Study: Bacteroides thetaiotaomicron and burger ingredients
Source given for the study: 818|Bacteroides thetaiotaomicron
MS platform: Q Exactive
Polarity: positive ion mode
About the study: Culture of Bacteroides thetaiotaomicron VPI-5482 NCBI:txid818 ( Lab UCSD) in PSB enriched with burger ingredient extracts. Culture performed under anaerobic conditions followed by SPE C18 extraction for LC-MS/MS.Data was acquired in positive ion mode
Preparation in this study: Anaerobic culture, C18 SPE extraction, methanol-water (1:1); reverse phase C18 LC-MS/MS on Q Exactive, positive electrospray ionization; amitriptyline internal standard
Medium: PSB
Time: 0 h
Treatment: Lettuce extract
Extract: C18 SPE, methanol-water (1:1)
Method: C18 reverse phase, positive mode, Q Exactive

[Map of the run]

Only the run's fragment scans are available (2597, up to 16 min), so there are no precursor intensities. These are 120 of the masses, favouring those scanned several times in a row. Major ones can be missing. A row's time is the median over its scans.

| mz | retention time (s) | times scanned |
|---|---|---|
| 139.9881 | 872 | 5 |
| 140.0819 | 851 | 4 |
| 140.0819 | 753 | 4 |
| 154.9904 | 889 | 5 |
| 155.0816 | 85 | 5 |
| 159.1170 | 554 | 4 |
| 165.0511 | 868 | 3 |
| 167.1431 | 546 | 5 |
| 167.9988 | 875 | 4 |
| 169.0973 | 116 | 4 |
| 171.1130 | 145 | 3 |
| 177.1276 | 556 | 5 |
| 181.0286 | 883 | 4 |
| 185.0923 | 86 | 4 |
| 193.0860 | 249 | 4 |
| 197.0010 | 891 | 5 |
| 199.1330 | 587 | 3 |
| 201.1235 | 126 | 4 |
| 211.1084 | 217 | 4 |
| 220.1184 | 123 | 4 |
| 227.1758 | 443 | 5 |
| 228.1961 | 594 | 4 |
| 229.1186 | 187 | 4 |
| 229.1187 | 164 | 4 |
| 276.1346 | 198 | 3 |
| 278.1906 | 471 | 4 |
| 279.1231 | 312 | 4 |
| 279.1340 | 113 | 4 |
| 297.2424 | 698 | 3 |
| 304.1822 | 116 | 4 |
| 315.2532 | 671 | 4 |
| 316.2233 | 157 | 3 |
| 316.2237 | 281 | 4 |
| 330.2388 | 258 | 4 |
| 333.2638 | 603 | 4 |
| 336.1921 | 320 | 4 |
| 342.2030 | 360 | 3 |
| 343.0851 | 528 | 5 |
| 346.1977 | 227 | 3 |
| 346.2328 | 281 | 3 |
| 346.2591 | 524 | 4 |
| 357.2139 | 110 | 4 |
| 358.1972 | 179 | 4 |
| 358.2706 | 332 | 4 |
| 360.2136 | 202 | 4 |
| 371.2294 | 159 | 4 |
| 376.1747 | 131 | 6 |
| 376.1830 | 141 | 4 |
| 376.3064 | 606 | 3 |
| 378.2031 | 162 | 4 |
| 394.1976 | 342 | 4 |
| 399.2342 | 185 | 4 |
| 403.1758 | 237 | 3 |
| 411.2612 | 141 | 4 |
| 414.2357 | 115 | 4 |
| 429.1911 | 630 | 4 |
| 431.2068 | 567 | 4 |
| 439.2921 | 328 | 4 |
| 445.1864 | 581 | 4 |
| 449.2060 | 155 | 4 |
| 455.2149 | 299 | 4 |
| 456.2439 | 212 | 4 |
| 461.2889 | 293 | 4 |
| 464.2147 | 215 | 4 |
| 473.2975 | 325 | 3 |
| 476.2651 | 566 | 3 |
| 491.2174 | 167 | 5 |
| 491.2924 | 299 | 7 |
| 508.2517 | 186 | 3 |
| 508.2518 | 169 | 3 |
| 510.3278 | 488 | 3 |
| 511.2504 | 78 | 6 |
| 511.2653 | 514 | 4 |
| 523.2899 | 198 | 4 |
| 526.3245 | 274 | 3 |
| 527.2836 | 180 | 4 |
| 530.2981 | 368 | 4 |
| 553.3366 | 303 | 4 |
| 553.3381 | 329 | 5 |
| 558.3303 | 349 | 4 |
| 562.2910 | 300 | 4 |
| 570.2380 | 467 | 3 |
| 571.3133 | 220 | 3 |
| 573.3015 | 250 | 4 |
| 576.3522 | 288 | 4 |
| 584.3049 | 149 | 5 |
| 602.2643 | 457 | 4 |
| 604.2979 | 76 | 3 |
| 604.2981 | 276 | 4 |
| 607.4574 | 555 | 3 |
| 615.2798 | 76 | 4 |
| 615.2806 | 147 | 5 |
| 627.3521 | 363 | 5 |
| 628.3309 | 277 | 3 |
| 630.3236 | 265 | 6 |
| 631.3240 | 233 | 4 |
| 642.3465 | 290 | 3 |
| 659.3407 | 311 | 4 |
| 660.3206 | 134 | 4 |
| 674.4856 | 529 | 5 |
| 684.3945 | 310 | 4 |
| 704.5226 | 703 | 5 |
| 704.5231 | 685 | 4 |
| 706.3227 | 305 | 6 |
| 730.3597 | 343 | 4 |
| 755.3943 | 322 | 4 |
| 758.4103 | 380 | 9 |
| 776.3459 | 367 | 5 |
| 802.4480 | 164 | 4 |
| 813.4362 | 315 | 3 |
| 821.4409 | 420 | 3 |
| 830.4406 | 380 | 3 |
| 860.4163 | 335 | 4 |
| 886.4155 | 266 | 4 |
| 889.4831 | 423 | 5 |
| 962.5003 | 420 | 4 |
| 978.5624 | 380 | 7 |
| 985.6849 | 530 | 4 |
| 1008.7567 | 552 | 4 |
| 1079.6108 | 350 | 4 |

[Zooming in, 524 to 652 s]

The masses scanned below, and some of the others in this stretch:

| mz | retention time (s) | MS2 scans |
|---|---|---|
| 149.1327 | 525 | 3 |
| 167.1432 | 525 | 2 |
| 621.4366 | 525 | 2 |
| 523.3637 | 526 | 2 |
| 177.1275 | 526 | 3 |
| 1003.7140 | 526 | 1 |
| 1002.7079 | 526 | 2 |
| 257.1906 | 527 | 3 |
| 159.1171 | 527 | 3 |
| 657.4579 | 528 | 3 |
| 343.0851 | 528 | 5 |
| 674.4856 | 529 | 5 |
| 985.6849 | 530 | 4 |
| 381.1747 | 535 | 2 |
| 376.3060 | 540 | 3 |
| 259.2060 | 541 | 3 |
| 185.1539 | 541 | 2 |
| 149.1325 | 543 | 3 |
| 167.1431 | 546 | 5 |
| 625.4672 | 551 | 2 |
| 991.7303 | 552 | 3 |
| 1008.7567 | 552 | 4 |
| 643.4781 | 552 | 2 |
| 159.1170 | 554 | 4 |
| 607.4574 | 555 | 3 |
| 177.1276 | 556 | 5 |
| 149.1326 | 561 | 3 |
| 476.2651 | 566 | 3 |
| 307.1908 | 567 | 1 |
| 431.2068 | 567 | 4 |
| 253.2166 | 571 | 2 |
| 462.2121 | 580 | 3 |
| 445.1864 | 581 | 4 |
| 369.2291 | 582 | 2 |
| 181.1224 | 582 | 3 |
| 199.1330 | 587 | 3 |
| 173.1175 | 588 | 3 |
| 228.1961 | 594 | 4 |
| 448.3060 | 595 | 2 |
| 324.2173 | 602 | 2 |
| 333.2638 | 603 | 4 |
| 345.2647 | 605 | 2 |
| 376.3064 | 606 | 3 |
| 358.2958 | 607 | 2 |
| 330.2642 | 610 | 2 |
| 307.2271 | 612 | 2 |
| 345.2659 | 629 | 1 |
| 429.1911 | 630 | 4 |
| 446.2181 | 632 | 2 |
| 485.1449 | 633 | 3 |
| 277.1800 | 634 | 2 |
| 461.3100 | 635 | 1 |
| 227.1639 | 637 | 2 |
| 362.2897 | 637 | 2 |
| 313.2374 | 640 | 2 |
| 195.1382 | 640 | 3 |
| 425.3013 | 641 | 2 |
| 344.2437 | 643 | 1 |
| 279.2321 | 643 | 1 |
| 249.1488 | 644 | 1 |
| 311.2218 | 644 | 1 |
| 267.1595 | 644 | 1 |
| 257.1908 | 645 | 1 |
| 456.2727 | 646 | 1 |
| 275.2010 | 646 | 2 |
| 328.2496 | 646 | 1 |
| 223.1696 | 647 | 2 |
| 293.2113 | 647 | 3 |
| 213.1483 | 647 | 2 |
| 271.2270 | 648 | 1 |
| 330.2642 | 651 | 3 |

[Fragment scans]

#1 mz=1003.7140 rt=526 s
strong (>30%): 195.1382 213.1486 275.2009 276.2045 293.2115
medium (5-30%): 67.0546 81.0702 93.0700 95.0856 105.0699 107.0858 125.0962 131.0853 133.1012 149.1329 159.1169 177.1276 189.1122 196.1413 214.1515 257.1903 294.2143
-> Small ions: 159.1169 C12H15+, 149.1329 C11H17+, 133.1012 C10H13+, 131.0853 C10H11+, 125.0962 C8H13O+, 107.0858 C8H11+, 105.0699 C8H9+, 95.0856 C7H11+, 93.0700 C7H9+, 81.0702 C6H9+, 67.0546 C5H7+.

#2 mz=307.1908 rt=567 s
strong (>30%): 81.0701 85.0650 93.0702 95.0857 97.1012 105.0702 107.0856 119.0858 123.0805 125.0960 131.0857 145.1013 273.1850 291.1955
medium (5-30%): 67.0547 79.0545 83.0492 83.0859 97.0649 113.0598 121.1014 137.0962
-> The ion is C18H27O4+. Confidence 0.96.
Assigned peaks:
  67.0547 C5H7+
  79.0545 C6H7+
  81.0701 C6H9+
  83.0492 C5H7O+
  83.0859 C6H11+
  85.0650 C5H9O+
  93.0702 C7H9+
  95.0857 C7H11+
  97.0649 C6H9O+
  97.1012 C7H13+
  105.0702 C8H9+
  107.0856 C8H11+
  113.0598 C6H9O2+
  119.0858 C9H11+
  121.1014 C9H13+
  123.0805 C8H11O+
  125.0960 C8H13O+
  131.0857 C10H11+
  137.0962 C9H13O+
  145.1013 C11H13+

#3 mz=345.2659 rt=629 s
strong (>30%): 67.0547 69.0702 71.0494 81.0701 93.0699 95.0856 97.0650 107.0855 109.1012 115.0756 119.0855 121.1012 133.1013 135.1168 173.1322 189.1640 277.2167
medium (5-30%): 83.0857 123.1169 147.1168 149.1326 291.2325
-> Small ions: 135.1168 C10H15+, 133.1013 C10H13+, 123.1169 C9H15+, 121.1012 C9H13+, 119.0855 C9H11+, 115.0756 C6H11O2+, 109.1012 C8H13+, 107.0855 C8H11+, 97.0650 C6H9O+, 95.0856 C7H11+, 93.0699 C7H9+, 83.0857 C6H11+, 81.0701 C6H9+, 71.0494 C4H7O+, 69.0702 C5H9+, 67.0547 C5H7+.

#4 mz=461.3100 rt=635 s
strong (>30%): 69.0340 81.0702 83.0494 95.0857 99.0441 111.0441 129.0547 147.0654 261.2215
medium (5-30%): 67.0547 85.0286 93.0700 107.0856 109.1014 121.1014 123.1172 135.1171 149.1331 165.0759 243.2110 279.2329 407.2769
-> Likely formula C24H44O8 ([M+H]+, ion C24H45O8+). Confidence 0.85.
Assigned peaks:
  67.0547 C5H7+
  69.0340 C4H5O+
  81.0702 C6H9+
  83.0494 C5H7O+
  85.0286 C4H5O2+
  93.0700 C7H9+
  95.0857 C7H11+
  99.0441 C5H7O2+
  107.0856 C8H11+
  109.1014 C8H13+
  111.0441 C6H7O2+
  121.1014 C9H13+
  123.1172 C9H15+
  129.0547 C6H9O3+
  135.1171 C10H15+
  147.0654 C6H11O4+
  149.1331 C11H17+
  165.0759 C6H13O5+
  243.2110 C18H27+
  279.2329 C18H31O2+

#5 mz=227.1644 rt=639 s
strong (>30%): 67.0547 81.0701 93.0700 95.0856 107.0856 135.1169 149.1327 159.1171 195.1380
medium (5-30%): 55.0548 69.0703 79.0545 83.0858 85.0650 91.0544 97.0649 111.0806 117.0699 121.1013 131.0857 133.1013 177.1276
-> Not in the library, but it fragments like 1,4-dioxacyclohexadecane-5,16-dione (O=C1CCCCCCCCCCC(=O)OCCO1) offset by -30.0106 = -CH2O. Ion C13H23O3+, neutral C13H22O3. The link is tentative.
Assigned peaks:
  67.0547 C5H7+
  79.0545 C6H7+
  81.0701 C6H9+
  83.0858 C6H11+
  85.0650 C5H9O+
  91.0544 C7H7+
  93.0700 C7H9+
  95.0856 C7H11+
  97.0649 C6H9O+
  107.0856 C8H11+
  111.0806 C7H11O+
  117.0699 C9H9+
  121.1013 C9H13+
  131.0857 C10H11+
  133.1013 C10H13+
  135.1169 C10H15+ loss of C3H8O3
  149.1327 C11H17+ loss of C2H6O3
  159.1171 C12H15+
  177.1276 C12H17O+
  195.1380 C12H19O2+ loss of CH4O

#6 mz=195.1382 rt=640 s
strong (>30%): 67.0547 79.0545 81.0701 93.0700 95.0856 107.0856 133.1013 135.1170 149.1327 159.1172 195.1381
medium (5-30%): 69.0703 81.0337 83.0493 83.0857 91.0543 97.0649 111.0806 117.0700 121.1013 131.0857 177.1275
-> The ion is C12H19O2+. Confidence 1.00.
Assigned peaks:
  67.0547 C5H7+
  69.0703 C5H9+
  79.0545 C6H7+
  81.0337 C5H5O+
  81.0701 C6H9+
  83.0493 C5H7O+
  83.0857 C6H11+
  91.0543 C7H7+
  93.0700 C7H9+
  95.0856 C7H11+
  97.0649 C6H9O+ loss of C6H10O
  107.0856 C8H11+ loss of C4H8O2
  111.0806 C7H11O+ loss of C5H8O
  117.0700 C9H9+
  121.1013 C9H13+ loss of C3H6O2
  131.0857 C10H11+
  133.1013 C10H13+ loss of C2H6O2
  135.1170 C10H15+ loss of C2H4O2
  149.1327 C11H17+ loss of CH2O2
  159.1172 C12H15+ loss of 2 H2O
  177.1275 C12H17O+ loss of H2O
  195.1381 C12H19O2+ (precursor)

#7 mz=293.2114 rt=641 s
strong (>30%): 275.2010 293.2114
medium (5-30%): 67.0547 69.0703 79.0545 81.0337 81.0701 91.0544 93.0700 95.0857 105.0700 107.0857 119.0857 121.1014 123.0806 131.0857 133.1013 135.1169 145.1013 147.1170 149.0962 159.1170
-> The ion is C18H29O3+. Confidence 1.00. Likely class: Fatty Acyls.
Assigned peaks:
  67.0547 C5H7+
  69.0703 C5H9+
  79.0545 C6H7+
  81.0337 C5H5O+
  81.0701 C6H9+
  91.0544 C7H7+
  93.0700 C7H9+
  95.0857 C7H11+
  105.0700 C8H9+
  107.0857 C8H11+
  119.0857 C9H11+
  121.1014 C9H13+
  123.0806 C8H11O+
  131.0857 C10H11+
  133.1013 C10H13+
  135.1169 C10H15+
  145.1013 C11H13+
  147.1170 C11H15+
  149.0962 C10H13O+
  159.1170 C12H15+
  275.2010 C18H27O2+ loss of H2O
  293.2114 C18H29O3+ (precursor)

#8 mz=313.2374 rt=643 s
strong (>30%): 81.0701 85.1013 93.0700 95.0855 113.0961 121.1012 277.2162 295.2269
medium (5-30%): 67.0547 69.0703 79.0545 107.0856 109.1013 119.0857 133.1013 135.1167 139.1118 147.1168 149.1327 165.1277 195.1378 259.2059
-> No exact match. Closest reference: FA 18:2;O3 ([M+H-H2O]+ 311.2217), shifted by +2.0157 (+H2). Ion formula C18H33O4+. Most simply two more hydrogens (a reduced form), position undetermined. Treat the relationship as a lead only.
Assigned peaks:
  67.0547 C5H7+
  69.0703 C5H9+
  79.0545 C6H7+
  81.0701 C6H9+
  85.1013 C6H13+
  93.0700 C7H9+
  95.0855 C7H11+
  107.0856 C8H11+
  109.1013 C8H13+
  113.0961 C7H13O+
  119.0857 C9H11+
  121.1012 C9H13+
  133.1013 C10H13+
  135.1167 C10H15+
  139.1118 C9H15O+
  147.1168 C11H15+
  149.1327 C11H17+
  165.1277 C11H17O+
  195.1378 C12H19O2+
  259.2059 C18H27O+ loss of 3 H2O
  277.2162 C18H29O2+ loss of 2 H2O
  295.2269 C18H31O3+ loss of H2O

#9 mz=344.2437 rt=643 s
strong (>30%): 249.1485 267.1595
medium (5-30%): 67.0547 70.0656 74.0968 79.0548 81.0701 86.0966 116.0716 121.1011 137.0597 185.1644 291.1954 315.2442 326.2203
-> The ion is C18H34NO5+. Confidence 0.93.
Assigned peaks:
  67.0547 C5H7+
  79.0548 C6H7+
  81.0701 C6H9+
  121.1011 C9H13+
  137.0597 C8H9O2+
  249.1485 C15H21O3+
  267.1595 C15H23O4+
  291.1954 C18H27O3+ loss of 2 H2O + NH3

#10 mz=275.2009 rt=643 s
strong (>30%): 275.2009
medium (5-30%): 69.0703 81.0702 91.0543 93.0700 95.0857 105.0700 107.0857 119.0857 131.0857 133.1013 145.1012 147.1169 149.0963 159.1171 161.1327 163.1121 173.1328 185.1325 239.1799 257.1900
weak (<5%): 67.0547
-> The ion is C18H27O2+. Possibly formed in the source. Confidence 1.00.
Assigned peaks:
  67.0547 C5H7+
  69.0703 C5H9+
  81.0702 C6H9+
  91.0543 C7H7+
  93.0700 C7H9+
  95.0857 C7H11+
  105.0700 C8H9+
  107.0857 C8H11+
  119.0857 C9H11+
  131.0857 C10H11+
  133.1013 C10H13+
  145.1012 C11H13+
  147.1169 C11H15+
  149.0963 C10H13O+
  159.1171 C12H15+
  161.1327 C12H17+
  163.1121 C11H15O+
  173.1328 C13H17+
  185.1325 C14H17+ loss of C4H10O2
  239.1799 C18H23+ loss of 2 H2O
  257.1900 C18H25O+ loss of H2O
  275.2009 C18H27O2+ (precursor)

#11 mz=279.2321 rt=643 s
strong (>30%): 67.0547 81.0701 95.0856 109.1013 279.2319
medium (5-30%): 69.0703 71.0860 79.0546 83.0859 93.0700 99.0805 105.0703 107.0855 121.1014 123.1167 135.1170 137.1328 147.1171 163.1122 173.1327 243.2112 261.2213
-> The ion is C18H31O2+. Confidence 1.00.
Assigned peaks:
  67.0547 C5H7+
  69.0703 C5H9+
  71.0860 C5H11+
  79.0546 C6H7+
  81.0701 C6H9+
  83.0859 C6H11+
  93.0700 C7H9+
  95.0856 C7H11+
  99.0805 C6H11O+
  105.0703 C8H9+
  107.0855 C8H11+
  109.1013 C8H13+
  121.1014 C9H13+
  123.1167 C9H15+
  135.1170 C10H15+
  137.1328 C10H17+
  147.1171 C11H15+
  163.1122 C11H15O+
  243.2112 C18H27+ loss of 2 H2O
  261.2213 C18H29O+ loss of H2O
  279.2319 C18H31O2+ (precursor)

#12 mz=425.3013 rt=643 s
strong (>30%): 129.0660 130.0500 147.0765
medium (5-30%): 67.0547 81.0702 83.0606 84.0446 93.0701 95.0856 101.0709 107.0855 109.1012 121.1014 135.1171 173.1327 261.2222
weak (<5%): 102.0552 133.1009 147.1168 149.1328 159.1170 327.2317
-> Likely formula C23H40N2O5 ([M+H]+, ion C23H41N2O5+). Confidence 0.90. Likely class: Carboxylic acids and derivatives.
Assigned peaks:
  67.0547 C5H7+
  81.0702 C6H9+
  83.0606 C4H7N2+
  84.0446 C4H6NO+
  93.0701 C7H9+
  95.0856 C7H11+
  101.0709 C4H9N2O+
  102.0552 C4H8NO2+
  107.0855 C8H11+
  109.1012 C8H13+
  121.1014 C9H13+
  129.0660 C5H9N2O2+
  130.0500 C5H8NO3+
  135.1171 C10H15+
  147.0765 C5H11N2O3+
  173.1327 C13H17+
  261.2222 C18H29O+

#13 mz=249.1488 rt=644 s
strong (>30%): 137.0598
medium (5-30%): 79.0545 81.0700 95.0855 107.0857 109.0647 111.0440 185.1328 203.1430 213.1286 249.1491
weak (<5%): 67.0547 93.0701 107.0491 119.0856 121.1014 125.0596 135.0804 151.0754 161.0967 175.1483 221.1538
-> The ion is C15H21O3+. Confidence 1.00.
Assigned peaks:
  79.0545 C6H7+
  81.0700 C6H9+
  95.0855 C7H11+
  107.0491 C7H7O+
  107.0857 C8H11+
  109.0647 C7H9O+
  111.0440 C6H7O2+
  137.0598 C8H9O2+
  161.0967 C11H13O+ loss of C4H8O2
  185.1328 C14H17+ loss of CH2O2 + H2O
  203.1430 C14H19O+ loss of CH2O2
  213.1286 C15H17O+ loss of 2 H2O
  249.1491 C15H21O3+ (precursor)

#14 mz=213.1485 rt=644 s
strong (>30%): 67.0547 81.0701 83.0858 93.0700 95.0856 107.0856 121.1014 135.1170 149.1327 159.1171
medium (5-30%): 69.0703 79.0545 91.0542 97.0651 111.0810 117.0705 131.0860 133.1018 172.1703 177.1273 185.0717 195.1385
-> The ion is C12H21O3+. Confidence 1.00.
Assigned peaks:
  67.0547 C5H7+
  69.0703 C5H9+
  79.0545 C6H7+
  81.0701 C6H9+
  83.0858 C6H11+
  91.0542 C7H7+
  93.0700 C7H9+
  95.0856 C7H11+
  97.0651 C6H9O+
  107.0856 C8H11+
  111.0810 C7H11O+
  117.0705 C9H9+
  121.1014 C9H13+ loss of C3H8O3
  131.0860 C10H11+
  133.1018 C10H13+
  135.1170 C10H15+ loss of C2H6O3
  149.1327 C11H17+ loss of CH2O2 + H2O
  159.1171 C12H15+ loss of 3 H2O
  177.1273 C12H17O+ loss of 2 H2O
  195.1385 C12H19O2+ loss of H2O

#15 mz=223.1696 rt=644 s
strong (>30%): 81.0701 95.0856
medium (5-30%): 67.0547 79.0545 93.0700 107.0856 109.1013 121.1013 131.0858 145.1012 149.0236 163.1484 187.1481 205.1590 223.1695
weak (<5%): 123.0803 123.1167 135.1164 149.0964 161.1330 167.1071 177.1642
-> The ion is C14H23O2+. Confidence 1.00.
Assigned peaks:
  67.0547 C5H7+
  79.0545 C6H7+
  81.0701 C6H9+
  93.0700 C7H9+
  95.0856 C7H11+
  107.0856 C8H11+
  109.1013 C8H13+
  121.1013 C9H13+
  145.1012 C11H13+
  149.0964 C10H13O+ loss of C4H10O
  163.1484 C12H19+ loss of C2H4O2
  187.1481 C14H19+ loss of 2 H2O
  205.1590 C14H21O+ loss of H2O
  223.1695 C14H23O2+ (precursor)

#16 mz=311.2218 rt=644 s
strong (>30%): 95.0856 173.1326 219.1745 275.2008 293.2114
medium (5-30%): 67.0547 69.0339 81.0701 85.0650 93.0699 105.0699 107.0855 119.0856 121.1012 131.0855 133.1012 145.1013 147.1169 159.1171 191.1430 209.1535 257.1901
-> The ion is C18H31O4+. Confidence 1.00.
Assigned peaks:
  67.0547 C5H7+
  69.0339 C4H5O+
  81.0701 C6H9+
  85.0650 C5H9O+
  93.0699 C7H9+
  95.0856 C7H11+
  105.0699 C8H9+
  107.0855 C8H11+
  119.0856 C9H11+
  121.1012 C9H13+
  131.0855 C10H11+
  133.1012 C10H13+
  145.1013 C11H13+
  147.1169 C11H15+
  159.1171 C12H15+
  191.1430 C13H19O+
  209.1535 C13H21O2+
  219.1745 C15H23O+ loss of C3H8O3
  257.1901 C18H25O+ loss of 3 H2O
  275.2008 C18H27O2+ loss of 2 H2O
  293.2114 C18H29O3+ loss of H2O

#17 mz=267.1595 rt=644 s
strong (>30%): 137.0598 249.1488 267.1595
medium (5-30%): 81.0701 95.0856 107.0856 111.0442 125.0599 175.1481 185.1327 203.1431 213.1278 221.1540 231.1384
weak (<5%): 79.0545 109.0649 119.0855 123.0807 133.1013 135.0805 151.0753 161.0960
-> The ion is C15H23O4+. Confidence 1.00.
Assigned peaks:
  81.0701 C6H9+
  95.0856 C7H11+
  107.0856 C8H11+
  109.0649 C7H9O+
  111.0442 C6H7O2+
  119.0855 C9H11+
  125.0599 C7H9O2+
  137.0598 C8H9O2+
  151.0753 C9H11O2+
  175.1481 C13H19+ loss of C2H4O4
  185.1327 C14H17+
  203.1431 C14H19O+ loss of CH2O2 + H2O
  213.1278 C15H17O+ loss of 3 H2O
  221.1540 C14H21O2+ loss of CH2O2
  231.1384 C15H19O2+ loss of 2 H2O
  249.1488 C15H21O3+ loss of H2O
  267.1595 C15H23O4+ (precursor)

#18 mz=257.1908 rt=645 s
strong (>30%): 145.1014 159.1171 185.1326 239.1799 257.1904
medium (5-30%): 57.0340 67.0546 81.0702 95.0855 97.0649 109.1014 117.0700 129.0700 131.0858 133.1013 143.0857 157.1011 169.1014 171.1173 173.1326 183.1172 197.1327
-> The ion is C18H25O+. Confidence 1.00.
Assigned peaks:
  57.0340 C3H5O+
  67.0546 C5H7+
  81.0702 C6H9+
  95.0855 C7H11+
  97.0649 C6H9O+
  109.1014 C8H13+
  117.0700 C9H9+
  129.0700 C10H9+
  131.0858 C10H11+
  133.1013 C10H13+
  143.0857 C11H11+
  145.1014 C11H13+
  157.1011 C12H13+
  159.1171 C12H15+ loss of C6H10O
  169.1014 C13H13+ loss of C5H12O
  171.1173 C13H15+ loss of C5H10O
  173.1326 C13H17+ loss of C5H8O
  183.1172 C14H15+ loss of C4H10O
  185.1326 C14H17+ loss of C4H8O
  197.1327 C15H17+ loss of C3H8O
  239.1799 C18H23+ loss of H2O
  257.1904 C18H25O+ (precursor)

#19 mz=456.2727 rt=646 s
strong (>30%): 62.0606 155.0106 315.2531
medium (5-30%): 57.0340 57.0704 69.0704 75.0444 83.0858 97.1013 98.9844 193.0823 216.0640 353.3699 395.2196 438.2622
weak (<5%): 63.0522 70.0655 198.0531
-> Tentative composition C20H43NO8P+. A better scan would help confirm this. Confidence 0.66.
Assigned peaks:
  57.0340 C3H5O+
  57.0704 C4H9+
  62.0606 C2H8NO+
  69.0704 C5H9+
  70.0655 C4H8N+
  75.0444 C3H7O2+
  83.0858 C6H11+
  97.1013 C7H13+
  98.9844 H4O4P+
  155.0106 C3H8O5P+
  198.0531 C5H13NO5P+
  216.0640 C5H15NO6P+
  315.2531 C18H35O4+
  395.2196 C18H36O7P+ loss of C2H7NO
  438.2622 C20H41NO7P+ loss of H2O

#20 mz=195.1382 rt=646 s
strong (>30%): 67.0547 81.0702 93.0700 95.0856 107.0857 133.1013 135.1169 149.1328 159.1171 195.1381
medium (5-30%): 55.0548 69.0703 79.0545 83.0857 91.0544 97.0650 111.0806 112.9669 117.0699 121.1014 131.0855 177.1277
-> The ion is C12H19O2+. Confidence 1.00.
Assigned peaks:
  55.0548 C4H7+
  67.0547 C5H7+
  69.0703 C5H9+
  79.0545 C6H7+
  81.0702 C6H9+
  83.0857 C6H11+
  91.0544 C7H7+
  93.0700 C7H9+
  95.0856 C7H11+
  97.0650 C6H9O+ loss of C6H10O
  107.0857 C8H11+ loss of C4H8O2
  111.0806 C7H11O+ loss of C5H8O
  117.0699 C9H9+
  121.1014 C9H13+ loss of C3H6O2
  131.0855 C10H11+
  133.1013 C10H13+ loss of C2H6O2
  135.1169 C10H15+ loss of C2H4O2
  149.1328 C11H17+ loss of CH2O2
  159.1171 C12H15+ loss of 2 H2O
  177.1277 C12H17O+ loss of H2O
  195.1381 C12H19O2+ (precursor)

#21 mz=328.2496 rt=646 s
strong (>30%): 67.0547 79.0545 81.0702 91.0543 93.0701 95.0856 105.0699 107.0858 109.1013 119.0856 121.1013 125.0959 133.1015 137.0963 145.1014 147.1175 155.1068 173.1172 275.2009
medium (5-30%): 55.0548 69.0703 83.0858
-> Likely formula C18H30O4 ([M+NH4]+, ion C18H34NO4+). Confidence 0.96.
Assigned peaks:
  55.0548 C4H7+
  67.0547 C5H7+
  69.0703 C5H9+
  79.0545 C6H7+
  81.0702 C6H9+
  83.0858 C6H11+
  91.0543 C7H7+
  93.0701 C7H9+
  95.0856 C7H11+
  105.0699 C8H9+
  107.0858 C8H11+
  109.1013 C8H13+
  119.0856 C9H11+
  121.1013 C9H13+
  125.0959 C8H13O+
  133.1015 C10H13+
  137.0963 C9H13O+
  145.1014 C11H13+
  147.1175 C11H15+
  155.1068 C9H15O2+
  173.1172 C9H17O3+
  275.2009 C18H27O2+ loss of 2 H2O + NH3

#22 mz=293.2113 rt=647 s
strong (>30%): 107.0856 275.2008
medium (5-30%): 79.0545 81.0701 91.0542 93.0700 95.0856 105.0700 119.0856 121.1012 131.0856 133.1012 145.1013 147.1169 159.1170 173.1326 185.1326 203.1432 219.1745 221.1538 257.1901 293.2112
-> The ion is C18H29O3+. Confidence 1.00.
Assigned peaks:
  79.0545 C6H7+
  81.0701 C6H9+
  91.0542 C7H7+
  93.0700 C7H9+
  95.0856 C7H11+
  105.0700 C8H9+
  107.0856 C8H11+
  119.0856 C9H11+
  121.1012 C9H13+
  131.0856 C10H11+
  133.1012 C10H13+
  145.1013 C11H13+
  147.1169 C11H15+
  159.1170 C12H15+
  173.1326 C13H17+
  203.1432 C14H19O+ loss of C4H10O2
  219.1745 C15H23O+ loss of C3H6O2
  221.1538 C14H21O2+ loss of C4H8O
  257.1901 C18H25O+ loss of 2 H2O
  275.2008 C18H27O2+ loss of H2O
  293.2112 C18H29O3+ (precursor)

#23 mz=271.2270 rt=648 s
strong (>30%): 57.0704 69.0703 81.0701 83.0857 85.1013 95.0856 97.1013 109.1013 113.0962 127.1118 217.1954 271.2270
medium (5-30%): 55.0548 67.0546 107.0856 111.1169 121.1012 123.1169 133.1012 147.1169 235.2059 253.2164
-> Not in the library, but it fragments like FA 18:2;O offset by -26.0157 = -C2H2. So [M+H]+ of C16H30O3. Treat the relationship as a lead only.
Assigned peaks:
  55.0548 C4H7+
  57.0704 C4H9+
  67.0546 C5H7+
  69.0703 C5H9+
  81.0701 C6H9+
  83.0857 C6H11+
  85.1013 C6H13+
  95.0856 C7H11+
  97.1013 C7H13+
  107.0856 C8H11+
  109.1013 C8H13+
  111.1169 C8H15+
  113.0962 C7H13O+
  121.1012 C9H13+
  123.1169 C9H15+
  127.1118 C8H15O+
  133.1012 C10H13+
  147.1169 C11H15+
  217.1954 C16H25+ loss of 3 H2O
  235.2059 C16H27O+ loss of 2 H2O
  253.2164 C16H29O2+ loss of H2O
  271.2270 C16H31O3+ (precursor)

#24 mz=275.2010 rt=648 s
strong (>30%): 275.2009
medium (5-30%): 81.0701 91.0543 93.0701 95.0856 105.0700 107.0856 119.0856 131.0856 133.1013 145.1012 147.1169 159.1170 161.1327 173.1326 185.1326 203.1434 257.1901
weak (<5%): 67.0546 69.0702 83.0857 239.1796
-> The ion is C18H27O2+. Possibly formed in the source. Confidence 1.00.
Assigned peaks:
  67.0546 C5H7+
  69.0702 C5H9+
  81.0701 C6H9+
  83.0857 C6H11+
  91.0543 C7H7+
  93.0701 C7H9+
  95.0856 C7H11+
  105.0700 C8H9+
  107.0856 C8H11+
  119.0856 C9H11+
  131.0856 C10H11+
  133.1013 C10H13+
  145.1012 C11H13+
  147.1169 C11H15+
  159.1170 C12H15+
  161.1327 C12H17+
  173.1326 C13H17+
  185.1326 C14H17+ loss of C4H10O2
  203.1434 C14H19O+ loss of C4H8O
  239.1796 C18H23+ loss of 2 H2O
  257.1901 C18H25O+ loss of H2O
  275.2009 C18H27O2+ (precursor)

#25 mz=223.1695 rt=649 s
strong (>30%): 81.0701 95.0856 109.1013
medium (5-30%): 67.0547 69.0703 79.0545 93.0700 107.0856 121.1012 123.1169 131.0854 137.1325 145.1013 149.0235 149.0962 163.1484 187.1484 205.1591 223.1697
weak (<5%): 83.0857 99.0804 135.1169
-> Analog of FA 18:3; mass difference -56.0626, -C4H8. Likely C14H22O2, observed as [M+H]+. Most simply C4H8 fewer (shorter chain), position undetermined. Treat the relationship as a lead only.
Assigned peaks:
  67.0547 C5H7+
  69.0703 C5H9+
  79.0545 C6H7+
  81.0701 C6H9+
  83.0857 C6H11+
  93.0700 C7H9+
  95.0856 C7H11+
  107.0856 C8H11+
  109.1013 C8H13+
  121.1012 C9H13+
  123.1169 C9H15+
  135.1169 C10H15+ loss of C4H8O2
  137.1325 C10H17+ loss of C4H6O2
  145.1013 C11H13+
  149.0962 C10H13O+ loss of C4H10O
  163.1484 C12H19+ loss of C2H4O2
  187.1484 C14H19+ loss of 2 H2O
  205.1591 C14H21O+ loss of H2O
  223.1697 C14H23O2+ (precursor)

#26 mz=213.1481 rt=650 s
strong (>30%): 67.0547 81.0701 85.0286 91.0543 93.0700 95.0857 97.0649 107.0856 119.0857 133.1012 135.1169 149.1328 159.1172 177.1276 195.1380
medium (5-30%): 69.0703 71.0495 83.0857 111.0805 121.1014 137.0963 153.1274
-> The ion is C12H21O3+. Confidence 1.00.
Assigned peaks:
  67.0547 C5H7+
  69.0703 C5H9+
  71.0495 C4H7O+
  81.0701 C6H9+
  83.0857 C6H11+
  85.0286 C4H5O2+
  91.0543 C7H7+
  93.0700 C7H9+
  95.0857 C7H11+
  97.0649 C6H9O+
  107.0856 C8H11+
  111.0805 C7H11O+
  119.0857 C9H11+
  121.1014 C9H13+ loss of C3H8O3
  133.1012 C10H13+
  135.1169 C10H15+ loss of C2H6O3
  137.0963 C9H13O+ loss of C3H8O2
  149.1328 C11H17+ loss of CH2O2 + H2O
  153.1274 C10H17O+ loss of C2H4O2
  159.1172 C12H15+ loss of 3 H2O
  177.1276 C12H17O+ loss of 2 H2O
  195.1380 C12H19O2+ loss of H2O

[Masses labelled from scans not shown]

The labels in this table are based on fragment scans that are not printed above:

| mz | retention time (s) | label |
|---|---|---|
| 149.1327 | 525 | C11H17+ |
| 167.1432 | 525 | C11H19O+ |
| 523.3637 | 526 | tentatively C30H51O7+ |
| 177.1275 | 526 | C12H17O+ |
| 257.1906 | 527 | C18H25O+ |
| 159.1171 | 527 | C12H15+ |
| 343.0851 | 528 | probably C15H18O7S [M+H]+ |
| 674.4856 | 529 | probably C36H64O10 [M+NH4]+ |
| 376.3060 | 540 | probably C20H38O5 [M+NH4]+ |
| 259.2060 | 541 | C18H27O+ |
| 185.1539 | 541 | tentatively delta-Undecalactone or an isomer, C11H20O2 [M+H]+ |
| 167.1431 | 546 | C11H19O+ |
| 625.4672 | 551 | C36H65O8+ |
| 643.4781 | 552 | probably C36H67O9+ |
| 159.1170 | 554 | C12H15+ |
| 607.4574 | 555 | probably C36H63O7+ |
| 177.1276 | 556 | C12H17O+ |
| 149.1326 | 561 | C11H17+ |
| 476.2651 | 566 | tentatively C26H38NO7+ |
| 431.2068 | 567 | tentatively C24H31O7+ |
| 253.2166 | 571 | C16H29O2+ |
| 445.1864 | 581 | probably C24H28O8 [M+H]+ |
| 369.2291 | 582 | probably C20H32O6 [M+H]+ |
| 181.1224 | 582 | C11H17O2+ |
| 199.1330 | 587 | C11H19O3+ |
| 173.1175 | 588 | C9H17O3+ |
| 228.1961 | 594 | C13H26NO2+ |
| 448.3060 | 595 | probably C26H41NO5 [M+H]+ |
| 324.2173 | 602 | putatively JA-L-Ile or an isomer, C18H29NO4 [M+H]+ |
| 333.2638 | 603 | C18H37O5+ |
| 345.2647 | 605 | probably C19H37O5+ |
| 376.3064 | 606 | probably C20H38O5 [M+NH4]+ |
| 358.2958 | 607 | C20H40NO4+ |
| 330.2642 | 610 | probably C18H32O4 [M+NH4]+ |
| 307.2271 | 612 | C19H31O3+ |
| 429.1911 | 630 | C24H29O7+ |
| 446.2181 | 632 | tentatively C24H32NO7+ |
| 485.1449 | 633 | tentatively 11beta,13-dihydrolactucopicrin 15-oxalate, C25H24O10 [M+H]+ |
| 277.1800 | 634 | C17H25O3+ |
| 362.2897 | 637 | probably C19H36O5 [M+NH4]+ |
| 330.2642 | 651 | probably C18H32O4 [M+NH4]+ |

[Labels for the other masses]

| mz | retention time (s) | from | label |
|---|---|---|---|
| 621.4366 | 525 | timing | probably [M+H-2H2O]+ of the molecule that gives 674.4856 (C36H64O10) |
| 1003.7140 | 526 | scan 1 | not assigned |
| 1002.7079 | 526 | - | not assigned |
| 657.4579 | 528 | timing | probably [M+H]+ of the molecule that gives 674.4856 (C36H64O10) |
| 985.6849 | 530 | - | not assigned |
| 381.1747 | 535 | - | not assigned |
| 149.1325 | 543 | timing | probably [M+H-2H2O]+ of the molecule that gives 185.1539 (tentatively delta-Undecalactone or an isomer) |
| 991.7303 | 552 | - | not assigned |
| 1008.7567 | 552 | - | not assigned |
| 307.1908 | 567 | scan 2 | C18H27O4+ |
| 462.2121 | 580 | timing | probably [M+NH4]+ of the molecule that gives 445.1864 (C24H28O8) |
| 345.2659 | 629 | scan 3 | not assigned |
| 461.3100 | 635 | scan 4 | probably C24H44O8 [M+H]+ |
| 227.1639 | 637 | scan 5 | C13H23O3+ |
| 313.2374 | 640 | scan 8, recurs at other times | C18H33O4+ (perhaps background, or a peak's tail) |
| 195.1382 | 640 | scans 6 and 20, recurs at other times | C12H19O2+ (perhaps background, or a peak's tail) |
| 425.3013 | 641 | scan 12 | probably C23H40N2O5 [M+H]+ |
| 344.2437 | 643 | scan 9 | C18H34NO5+ |
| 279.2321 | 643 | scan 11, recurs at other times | C18H31O2+ (perhaps background, or a peak's tail) |
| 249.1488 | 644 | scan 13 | C15H21O3+ |
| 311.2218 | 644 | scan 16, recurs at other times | C18H31O4+ (perhaps background, or a peak's tail) |
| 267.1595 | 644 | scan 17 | C15H23O4+ |
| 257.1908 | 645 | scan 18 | C18H25O+ |
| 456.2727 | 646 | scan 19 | tentatively C20H43NO8P+ |
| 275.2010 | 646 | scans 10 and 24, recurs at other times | C18H27O2+ (perhaps background, or a peak's tail) |
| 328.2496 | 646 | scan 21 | probably C18H30O4 [M+NH4]+ |
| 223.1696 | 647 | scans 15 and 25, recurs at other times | probably C14H22O2 [M+H]+ (perhaps background, or a peak's tail) |
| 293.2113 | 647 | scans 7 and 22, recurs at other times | C18H29O3+ (perhaps background, or a peak's tail) |
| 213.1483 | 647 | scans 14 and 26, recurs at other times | C12H21O3+ (perhaps background, or a peak's tail) |
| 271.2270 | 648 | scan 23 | probably C16H30O3 [M+H]+ |

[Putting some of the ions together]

- At 529 s, 3 masses probably come from one molecule, C36H64O10: 674.4856 [M+NH4]+, 657.4579 [M+H]+ and 621.4366 [M+H-2H2O]+.
- At 541 s, 2 masses probably come from one molecule, tentatively delta-Undecalactone or an isomer (C11H20O2): 185.1539 [M+H]+ and 149.1325 [M+H-2H2O]+.
- At 581 s, 2 masses probably come from one molecule, C24H28O8: 445.1864 [M+H]+ and 462.2121 [M+NH4]+.